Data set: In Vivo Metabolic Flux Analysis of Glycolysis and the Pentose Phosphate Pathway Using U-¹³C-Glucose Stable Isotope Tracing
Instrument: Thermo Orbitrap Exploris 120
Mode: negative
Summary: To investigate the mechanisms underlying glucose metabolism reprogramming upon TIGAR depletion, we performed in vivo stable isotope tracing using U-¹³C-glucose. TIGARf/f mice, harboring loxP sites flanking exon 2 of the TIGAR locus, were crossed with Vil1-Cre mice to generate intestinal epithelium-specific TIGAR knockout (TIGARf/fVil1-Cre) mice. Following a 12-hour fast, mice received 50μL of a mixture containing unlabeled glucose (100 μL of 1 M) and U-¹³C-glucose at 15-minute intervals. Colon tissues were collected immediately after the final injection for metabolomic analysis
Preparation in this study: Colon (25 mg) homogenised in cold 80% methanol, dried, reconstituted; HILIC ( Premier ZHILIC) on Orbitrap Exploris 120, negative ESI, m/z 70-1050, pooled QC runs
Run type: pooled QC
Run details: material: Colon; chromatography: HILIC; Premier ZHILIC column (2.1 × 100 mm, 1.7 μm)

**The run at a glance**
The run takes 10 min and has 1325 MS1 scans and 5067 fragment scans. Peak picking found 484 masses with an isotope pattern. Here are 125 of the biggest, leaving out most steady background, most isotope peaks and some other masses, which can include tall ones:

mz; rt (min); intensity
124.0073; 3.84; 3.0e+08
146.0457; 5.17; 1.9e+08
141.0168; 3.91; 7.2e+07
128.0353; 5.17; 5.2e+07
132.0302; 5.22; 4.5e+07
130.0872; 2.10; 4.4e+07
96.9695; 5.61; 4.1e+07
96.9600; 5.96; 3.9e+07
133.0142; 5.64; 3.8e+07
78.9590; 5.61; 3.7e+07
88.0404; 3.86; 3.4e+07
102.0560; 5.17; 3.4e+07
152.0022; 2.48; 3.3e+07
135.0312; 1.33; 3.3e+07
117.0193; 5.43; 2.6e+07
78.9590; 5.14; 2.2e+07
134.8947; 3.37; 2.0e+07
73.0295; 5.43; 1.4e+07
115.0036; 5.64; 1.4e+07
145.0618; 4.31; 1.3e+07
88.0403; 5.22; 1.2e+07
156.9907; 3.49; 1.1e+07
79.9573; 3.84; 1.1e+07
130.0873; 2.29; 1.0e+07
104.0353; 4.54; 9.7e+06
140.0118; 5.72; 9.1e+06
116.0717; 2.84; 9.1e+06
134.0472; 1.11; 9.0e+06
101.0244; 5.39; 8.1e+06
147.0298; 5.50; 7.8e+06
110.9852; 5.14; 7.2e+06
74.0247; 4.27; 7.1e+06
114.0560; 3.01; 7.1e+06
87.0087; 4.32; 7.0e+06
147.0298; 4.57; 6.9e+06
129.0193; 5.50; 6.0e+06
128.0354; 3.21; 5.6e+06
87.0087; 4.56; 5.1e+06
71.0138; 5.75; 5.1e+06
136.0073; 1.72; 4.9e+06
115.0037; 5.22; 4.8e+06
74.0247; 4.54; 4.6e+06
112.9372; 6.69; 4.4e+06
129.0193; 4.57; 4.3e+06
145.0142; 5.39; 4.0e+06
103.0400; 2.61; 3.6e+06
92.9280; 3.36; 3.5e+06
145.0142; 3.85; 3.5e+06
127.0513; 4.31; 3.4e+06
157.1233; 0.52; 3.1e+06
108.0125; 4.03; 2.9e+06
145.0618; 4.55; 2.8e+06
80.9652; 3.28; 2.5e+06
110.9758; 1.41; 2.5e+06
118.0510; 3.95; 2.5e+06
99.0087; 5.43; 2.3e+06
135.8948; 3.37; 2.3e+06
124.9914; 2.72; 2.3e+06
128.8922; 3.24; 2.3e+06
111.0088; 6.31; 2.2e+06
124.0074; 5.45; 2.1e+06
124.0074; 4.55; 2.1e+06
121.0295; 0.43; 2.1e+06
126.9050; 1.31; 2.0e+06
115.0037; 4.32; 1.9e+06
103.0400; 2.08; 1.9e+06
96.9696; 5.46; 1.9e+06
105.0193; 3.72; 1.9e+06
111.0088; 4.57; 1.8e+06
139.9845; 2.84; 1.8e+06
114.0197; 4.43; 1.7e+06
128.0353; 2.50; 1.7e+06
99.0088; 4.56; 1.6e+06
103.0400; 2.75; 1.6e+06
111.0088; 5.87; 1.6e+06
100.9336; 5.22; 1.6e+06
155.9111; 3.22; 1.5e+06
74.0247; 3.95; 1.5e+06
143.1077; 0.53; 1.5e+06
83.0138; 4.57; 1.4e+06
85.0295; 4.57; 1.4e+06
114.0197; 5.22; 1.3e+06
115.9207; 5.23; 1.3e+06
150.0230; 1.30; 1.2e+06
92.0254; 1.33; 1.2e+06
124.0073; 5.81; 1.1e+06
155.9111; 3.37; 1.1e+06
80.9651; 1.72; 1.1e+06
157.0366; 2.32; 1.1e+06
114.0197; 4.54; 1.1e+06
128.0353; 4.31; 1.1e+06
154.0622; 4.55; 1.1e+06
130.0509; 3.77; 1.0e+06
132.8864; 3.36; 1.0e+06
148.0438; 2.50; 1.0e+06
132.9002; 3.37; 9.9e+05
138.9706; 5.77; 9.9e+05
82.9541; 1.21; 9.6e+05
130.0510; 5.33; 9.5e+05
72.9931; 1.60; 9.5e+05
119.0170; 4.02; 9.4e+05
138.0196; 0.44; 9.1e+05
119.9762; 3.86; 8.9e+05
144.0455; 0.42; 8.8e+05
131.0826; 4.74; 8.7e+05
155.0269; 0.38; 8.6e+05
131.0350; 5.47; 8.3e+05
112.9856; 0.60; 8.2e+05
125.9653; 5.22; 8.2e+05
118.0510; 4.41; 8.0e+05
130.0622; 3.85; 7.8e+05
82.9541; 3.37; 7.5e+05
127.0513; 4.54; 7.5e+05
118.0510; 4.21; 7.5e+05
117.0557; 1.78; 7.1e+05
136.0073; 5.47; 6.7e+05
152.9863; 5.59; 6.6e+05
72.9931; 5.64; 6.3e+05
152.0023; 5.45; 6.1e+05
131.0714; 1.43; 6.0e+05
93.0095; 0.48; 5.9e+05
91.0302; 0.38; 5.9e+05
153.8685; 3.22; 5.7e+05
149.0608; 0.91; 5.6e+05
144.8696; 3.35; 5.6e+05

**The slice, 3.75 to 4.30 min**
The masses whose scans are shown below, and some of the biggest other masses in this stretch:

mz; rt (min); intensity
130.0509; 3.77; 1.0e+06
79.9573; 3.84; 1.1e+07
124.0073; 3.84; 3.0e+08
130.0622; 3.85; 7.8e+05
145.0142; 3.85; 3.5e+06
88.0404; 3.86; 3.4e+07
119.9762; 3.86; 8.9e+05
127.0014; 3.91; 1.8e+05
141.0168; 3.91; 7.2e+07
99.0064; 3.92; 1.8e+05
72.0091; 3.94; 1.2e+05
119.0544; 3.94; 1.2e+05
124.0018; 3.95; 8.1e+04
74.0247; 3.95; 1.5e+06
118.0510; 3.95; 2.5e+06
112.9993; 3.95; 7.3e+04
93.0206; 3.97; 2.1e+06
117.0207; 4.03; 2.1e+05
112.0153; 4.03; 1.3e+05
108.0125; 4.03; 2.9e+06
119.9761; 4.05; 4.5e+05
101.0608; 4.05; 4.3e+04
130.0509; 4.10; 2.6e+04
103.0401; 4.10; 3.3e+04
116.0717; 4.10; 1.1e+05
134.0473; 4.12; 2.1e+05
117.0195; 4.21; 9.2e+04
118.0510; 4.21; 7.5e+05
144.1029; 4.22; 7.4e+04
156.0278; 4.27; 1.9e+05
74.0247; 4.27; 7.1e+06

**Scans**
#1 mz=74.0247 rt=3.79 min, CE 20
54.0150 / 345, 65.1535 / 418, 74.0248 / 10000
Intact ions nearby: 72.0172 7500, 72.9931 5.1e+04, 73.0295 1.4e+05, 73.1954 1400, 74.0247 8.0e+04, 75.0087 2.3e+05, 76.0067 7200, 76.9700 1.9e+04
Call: Ion formula probably C2H4NO2-. May be an in-source fragment.

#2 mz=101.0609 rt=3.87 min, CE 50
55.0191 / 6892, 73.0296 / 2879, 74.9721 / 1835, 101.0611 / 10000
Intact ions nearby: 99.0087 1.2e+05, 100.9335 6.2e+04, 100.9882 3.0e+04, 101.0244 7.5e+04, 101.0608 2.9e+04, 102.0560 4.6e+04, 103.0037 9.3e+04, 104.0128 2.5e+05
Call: Likely formula C5H10O2 ([M-H]-, ion C5H9O2-). The spectrum may be mixed.
Annotated peaks: 55.0191 C3H3O- (C2H6O lost) | 73.0296 C3H5O2- (C2H4 lost) | 101.0611 precursor

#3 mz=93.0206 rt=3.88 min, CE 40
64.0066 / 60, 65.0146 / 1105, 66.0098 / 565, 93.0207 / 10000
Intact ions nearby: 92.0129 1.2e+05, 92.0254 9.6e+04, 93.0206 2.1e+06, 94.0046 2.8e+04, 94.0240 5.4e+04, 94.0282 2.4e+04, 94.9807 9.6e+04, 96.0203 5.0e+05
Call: Likely formula C3H2N4 ([M-H]-, ion C3HN4-).

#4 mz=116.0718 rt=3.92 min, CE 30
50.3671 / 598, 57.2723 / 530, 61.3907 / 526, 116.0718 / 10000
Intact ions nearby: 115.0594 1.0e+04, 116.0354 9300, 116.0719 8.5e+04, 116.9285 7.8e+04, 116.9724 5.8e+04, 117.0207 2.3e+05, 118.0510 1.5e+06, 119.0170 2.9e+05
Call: The ion is C5H10NO2-. This scan alone may not settle the call.

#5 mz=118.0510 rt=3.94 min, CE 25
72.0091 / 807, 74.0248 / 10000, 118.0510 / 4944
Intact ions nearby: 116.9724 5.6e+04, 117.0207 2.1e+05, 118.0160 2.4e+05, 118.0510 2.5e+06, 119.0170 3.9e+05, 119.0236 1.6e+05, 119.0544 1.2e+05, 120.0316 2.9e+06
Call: Likely threonine, CC(O)C(N)C(=O)O (C4H9NO3, [M-H]-). Likely class: Carboxylic acids and derivatives.
Structure candidates for C4H9NO3 [M-H]-, most likely first: 0.80 threonine, CC(O)C(N)C(=O)O | 0.04 1-amino-1,3-dihydroxybutan-2-one, CC(O)C(=O)C(N)O | 0.16 something else
Annotated peaks: 72.0091 C2H2NO2- (C2H6O lost) | 74.0248 C2H4NO2- glycinate | 118.0510 precursor

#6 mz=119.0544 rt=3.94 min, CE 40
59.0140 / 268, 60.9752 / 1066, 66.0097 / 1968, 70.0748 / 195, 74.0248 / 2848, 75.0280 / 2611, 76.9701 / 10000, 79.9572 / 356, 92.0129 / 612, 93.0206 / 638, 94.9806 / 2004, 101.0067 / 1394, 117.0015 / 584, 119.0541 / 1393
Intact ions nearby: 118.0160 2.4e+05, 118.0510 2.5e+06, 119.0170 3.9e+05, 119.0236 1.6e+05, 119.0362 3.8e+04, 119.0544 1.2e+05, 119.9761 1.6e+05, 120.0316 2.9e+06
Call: Ion formula probably C4H8NO3-. What was isolated is the M+1 isotope of that ion. The spectrum may be mixed.

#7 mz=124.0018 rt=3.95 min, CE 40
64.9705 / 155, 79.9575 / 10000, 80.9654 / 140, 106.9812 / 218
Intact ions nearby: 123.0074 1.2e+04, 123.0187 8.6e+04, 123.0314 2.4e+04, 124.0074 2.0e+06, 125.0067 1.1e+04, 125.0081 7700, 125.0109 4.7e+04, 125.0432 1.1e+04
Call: Reads as inorganic or metal-containing ion. The spectrum may be mixed.

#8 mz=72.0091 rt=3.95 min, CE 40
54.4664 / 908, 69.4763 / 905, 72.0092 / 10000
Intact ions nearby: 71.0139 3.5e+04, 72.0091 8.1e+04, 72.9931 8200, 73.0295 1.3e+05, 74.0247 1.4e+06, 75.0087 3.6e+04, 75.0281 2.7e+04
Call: The ion is C2H2NO2-. Another ion of the same compound would help confirm this.

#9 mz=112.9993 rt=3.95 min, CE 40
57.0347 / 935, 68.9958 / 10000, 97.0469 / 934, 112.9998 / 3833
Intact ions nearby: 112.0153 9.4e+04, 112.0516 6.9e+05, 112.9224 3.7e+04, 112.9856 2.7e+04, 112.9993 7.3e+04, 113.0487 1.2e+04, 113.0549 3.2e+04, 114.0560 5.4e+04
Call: Likely formula C3H2N2O3 ([M-H]-, ion C3HN2O3-). The spectrum may be mixed.

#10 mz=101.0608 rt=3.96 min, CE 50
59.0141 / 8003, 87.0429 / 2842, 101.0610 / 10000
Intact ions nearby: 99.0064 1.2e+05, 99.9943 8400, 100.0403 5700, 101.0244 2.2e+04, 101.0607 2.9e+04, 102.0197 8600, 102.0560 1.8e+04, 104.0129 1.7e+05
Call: Likely formula C5H10O2 ([M-H]-, ion C5H9O2-). This scan alone may not settle the call.
Annotated peaks: 59.0141 C2H3O2- (C3H6 lost) | 101.0610 precursor

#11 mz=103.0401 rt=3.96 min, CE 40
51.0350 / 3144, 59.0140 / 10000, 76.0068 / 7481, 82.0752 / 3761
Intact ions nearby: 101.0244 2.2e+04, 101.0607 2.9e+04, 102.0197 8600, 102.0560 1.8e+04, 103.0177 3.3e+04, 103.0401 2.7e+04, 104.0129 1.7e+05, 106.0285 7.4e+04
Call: The ion is C4H7O3-. The spectrum may be mixed.

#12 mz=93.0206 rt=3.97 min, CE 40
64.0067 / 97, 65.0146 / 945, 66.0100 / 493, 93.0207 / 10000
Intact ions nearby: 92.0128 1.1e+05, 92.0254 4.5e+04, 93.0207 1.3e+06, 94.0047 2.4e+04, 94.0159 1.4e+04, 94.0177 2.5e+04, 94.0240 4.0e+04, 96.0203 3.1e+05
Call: Likely formula C3H2N4 ([M-H]-, ion C3HN4-).

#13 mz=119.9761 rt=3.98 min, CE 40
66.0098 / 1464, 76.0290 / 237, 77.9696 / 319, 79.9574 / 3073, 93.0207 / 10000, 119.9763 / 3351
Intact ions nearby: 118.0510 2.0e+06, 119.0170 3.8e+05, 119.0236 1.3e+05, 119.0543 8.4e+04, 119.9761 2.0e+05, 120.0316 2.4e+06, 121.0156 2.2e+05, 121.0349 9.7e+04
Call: Ion formula probably C2H2NO3S-. The call may need more than this one scan. The spectrum may be mixed.

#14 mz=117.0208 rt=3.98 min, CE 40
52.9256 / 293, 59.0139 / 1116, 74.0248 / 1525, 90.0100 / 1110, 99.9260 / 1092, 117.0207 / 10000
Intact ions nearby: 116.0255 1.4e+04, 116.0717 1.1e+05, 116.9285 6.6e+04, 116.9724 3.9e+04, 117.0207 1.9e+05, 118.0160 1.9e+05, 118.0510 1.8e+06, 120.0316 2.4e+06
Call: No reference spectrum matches. No confident formula. Mass differences fit HCN to 90.0100. Low-mass fragments fit 59.0139 C2H3O2-.

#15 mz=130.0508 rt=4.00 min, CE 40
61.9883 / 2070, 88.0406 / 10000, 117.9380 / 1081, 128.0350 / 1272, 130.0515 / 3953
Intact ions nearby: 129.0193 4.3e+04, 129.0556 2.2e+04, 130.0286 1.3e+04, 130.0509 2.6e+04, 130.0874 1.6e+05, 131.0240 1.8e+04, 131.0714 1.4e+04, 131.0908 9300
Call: Ion formula probably C5H8NO3-. The spectrum may be mixed.
Annotated peaks: 88.0406 C3H6NO2- (C2H2O lost) | 130.0515 precursor

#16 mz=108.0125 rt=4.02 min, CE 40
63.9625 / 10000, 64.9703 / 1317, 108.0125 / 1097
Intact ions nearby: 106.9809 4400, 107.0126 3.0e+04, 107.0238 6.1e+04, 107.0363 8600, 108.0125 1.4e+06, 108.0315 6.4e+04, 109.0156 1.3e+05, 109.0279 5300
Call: Likely Hypotaurine, NCCS(=O)O (C2H7NO2S, [M-H]-).
Structure candidates for C2H7NO2S [M-H]-, most likely first: 0.72 Hypotaurine, NCCS(=O)O | 0.13 [methyl(sulfino)amino]methane, CN(C)S(=O)O | 0.03 CCN[SH](=O)=O | 0.12 something else
Annotated peaks: 64.9703 HO2S- (C2H5N lost) | 108.0125 precursor

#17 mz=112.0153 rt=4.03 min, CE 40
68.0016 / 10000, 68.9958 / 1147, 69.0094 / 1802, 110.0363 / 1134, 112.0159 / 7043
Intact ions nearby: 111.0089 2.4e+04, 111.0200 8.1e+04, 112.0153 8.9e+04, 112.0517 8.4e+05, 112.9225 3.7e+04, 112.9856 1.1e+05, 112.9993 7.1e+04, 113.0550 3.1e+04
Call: Likely formula C3H3N3O2 ([M-H]-, ion C3H2N3O2-).
Annotated peaks: 68.0016 C2N2O-• | 69.0094 C2HN2O- (HNCO lost) | 112.0159 precursor

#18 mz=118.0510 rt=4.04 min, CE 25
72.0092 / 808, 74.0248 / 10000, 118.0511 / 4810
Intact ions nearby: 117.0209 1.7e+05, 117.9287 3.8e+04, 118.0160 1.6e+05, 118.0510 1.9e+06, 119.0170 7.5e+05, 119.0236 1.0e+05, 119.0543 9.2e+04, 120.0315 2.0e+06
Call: Likely threonine, CC(O)C(N)C(=O)O (C4H9NO3, [M-H]-). Likely class: Carboxylic acids and derivatives.
Structure candidates for C4H9NO3 [M-H]-, most likely first: 0.80 threonine, CC(O)C(N)C(=O)O | 0.04 1-amino-1,3-dihydroxybutan-2-one, CC(O)C(=O)C(N)O | 0.16 something else
Annotated peaks: 72.0092 C2H2NO2- (C2H6O lost) | 74.0248 C2H4NO2- glycinate | 118.0511 precursor

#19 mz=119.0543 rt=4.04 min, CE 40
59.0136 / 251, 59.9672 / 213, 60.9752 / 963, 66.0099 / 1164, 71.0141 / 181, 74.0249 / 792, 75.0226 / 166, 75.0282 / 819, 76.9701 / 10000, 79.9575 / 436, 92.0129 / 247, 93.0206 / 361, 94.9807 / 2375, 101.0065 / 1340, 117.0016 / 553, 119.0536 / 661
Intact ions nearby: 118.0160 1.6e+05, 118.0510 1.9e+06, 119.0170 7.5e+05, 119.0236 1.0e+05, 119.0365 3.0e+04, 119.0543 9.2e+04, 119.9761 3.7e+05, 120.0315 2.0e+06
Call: The ion is C4H8NO3-. What was isolated is the M+1 isotope of that ion. The spectrum may be mixed.

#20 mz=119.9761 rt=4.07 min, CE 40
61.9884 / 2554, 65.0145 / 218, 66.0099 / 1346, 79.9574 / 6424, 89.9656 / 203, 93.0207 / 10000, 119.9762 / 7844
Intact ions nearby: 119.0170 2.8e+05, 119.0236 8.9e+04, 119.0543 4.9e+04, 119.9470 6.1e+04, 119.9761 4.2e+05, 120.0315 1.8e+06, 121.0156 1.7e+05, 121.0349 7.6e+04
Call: The ion is C2H2NO3S-. The spectrum may be mixed.

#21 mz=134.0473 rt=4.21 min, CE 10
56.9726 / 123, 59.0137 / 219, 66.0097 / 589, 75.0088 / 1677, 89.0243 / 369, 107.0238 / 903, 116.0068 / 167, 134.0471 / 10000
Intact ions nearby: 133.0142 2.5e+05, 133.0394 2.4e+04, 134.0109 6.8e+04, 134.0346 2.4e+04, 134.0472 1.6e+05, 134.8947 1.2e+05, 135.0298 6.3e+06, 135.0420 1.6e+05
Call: The ion is C5H4N5-.

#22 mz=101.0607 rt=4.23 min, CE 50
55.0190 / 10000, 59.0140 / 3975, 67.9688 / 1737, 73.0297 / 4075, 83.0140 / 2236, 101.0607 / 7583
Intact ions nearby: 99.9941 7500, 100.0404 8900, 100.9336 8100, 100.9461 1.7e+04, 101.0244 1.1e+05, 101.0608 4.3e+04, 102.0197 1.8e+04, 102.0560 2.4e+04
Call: [M-H]- of C5H10O2; best candidate, uncertain: Ethyl propionate, CCOC(=O)CC. The spectrum may be mixed.
Structure candidates for C5H10O2 [M-H]-, most likely first: 0.64 Ethyl propionate, CCOC(=O)CC | 0.04 2-methylbutanoate, CCC(C)C(=O)O | 0.32 something else
Annotated peaks: 55.0190 C3H3O- (C2H6O lost) | 59.0140 C2H3O2- (C3H6 lost) | 73.0297 C3H5O2- (C2H4 lost) | 101.0607 precursor

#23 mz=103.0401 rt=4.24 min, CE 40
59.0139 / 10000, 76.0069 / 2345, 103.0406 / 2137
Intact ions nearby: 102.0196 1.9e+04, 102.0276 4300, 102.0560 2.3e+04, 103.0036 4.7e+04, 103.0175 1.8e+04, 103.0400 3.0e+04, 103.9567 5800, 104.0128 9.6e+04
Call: The ion is C4H7O3-. This scan alone may not settle the call. The spectrum may be mixed.
Annotated peaks: 59.0139 C2H3O2- (C2H4O lost) | 103.0406 precursor

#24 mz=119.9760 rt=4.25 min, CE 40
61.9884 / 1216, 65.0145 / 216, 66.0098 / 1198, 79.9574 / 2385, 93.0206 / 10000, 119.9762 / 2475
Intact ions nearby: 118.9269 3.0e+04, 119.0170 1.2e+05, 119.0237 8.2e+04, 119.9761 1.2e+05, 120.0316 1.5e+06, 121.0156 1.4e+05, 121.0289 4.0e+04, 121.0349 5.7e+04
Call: The ion is C2H2NO3S-. The spectrum may be mixed.

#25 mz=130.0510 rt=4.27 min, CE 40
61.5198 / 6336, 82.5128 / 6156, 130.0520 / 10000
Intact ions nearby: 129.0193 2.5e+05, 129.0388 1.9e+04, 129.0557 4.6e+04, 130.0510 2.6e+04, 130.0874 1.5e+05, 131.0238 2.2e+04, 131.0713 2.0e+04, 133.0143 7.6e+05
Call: The ion is C5H8NO3-. This scan alone may not settle the call. The spectrum may be mixed.

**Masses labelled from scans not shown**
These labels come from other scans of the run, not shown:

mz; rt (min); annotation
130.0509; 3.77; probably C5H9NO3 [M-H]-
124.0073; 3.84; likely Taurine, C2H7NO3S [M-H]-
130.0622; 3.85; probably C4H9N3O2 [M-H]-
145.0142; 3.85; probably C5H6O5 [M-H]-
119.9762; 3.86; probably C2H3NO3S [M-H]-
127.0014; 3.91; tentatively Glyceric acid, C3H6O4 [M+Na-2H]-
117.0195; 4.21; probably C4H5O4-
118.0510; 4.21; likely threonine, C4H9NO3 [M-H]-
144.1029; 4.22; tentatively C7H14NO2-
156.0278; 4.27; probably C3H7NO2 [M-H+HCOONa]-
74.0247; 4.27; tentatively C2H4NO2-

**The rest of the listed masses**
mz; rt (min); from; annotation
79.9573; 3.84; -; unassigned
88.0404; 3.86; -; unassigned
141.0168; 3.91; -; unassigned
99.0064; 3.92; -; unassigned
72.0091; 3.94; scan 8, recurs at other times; probably C2H2NO2- (perhaps background, or a peak's tail)
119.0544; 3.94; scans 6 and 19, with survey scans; probably an isotope peak of 118.0510
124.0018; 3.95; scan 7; probably an inorganic or metal-containing ion
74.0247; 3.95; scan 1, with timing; C2H4NO2-, probably an in-source fragment of the molecule that gives 118.0510 (likely threonine)
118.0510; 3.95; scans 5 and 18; likely threonine, C4H9NO3 [M-H]-
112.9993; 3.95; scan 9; probably C3H2N2O3 [M-H]- (the spectrum may be mixed)
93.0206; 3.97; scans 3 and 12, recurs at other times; probably C3H2N4 [M-H]- (perhaps background, or a peak's tail)
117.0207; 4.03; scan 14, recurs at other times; unassigned (perhaps background, or a peak's tail)
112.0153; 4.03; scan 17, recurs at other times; probably C3H3N3O2 [M-H]- (perhaps background, or a peak's tail)
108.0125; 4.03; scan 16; likely Hypotaurine, C2H7NO2S [M-H]-
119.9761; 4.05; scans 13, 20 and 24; tentatively C2H2NO3S- (the spectrum may be mixed)
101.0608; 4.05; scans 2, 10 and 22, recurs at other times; tentatively Ethyl propionate, C5H10O2 [M-H]- (the spectrum may be mixed) (perhaps background, or a peak's tail)
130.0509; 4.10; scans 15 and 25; tentatively C5H8NO3- (the spectrum may be mixed)
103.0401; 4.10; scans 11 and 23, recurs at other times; probably C4H7O3- (the spectrum may be mixed) (perhaps background, or a peak's tail)
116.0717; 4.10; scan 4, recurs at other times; probably C5H10NO2- (perhaps background, or a peak's tail)
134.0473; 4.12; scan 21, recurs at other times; probably C5H4N5- (perhaps background, or a peak's tail)

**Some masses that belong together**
- At 3.95 min, 2 masses probably come from one molecule, likely threonine (C4H9NO3): 118.0510 [M-H]- and 74.0247 fragment.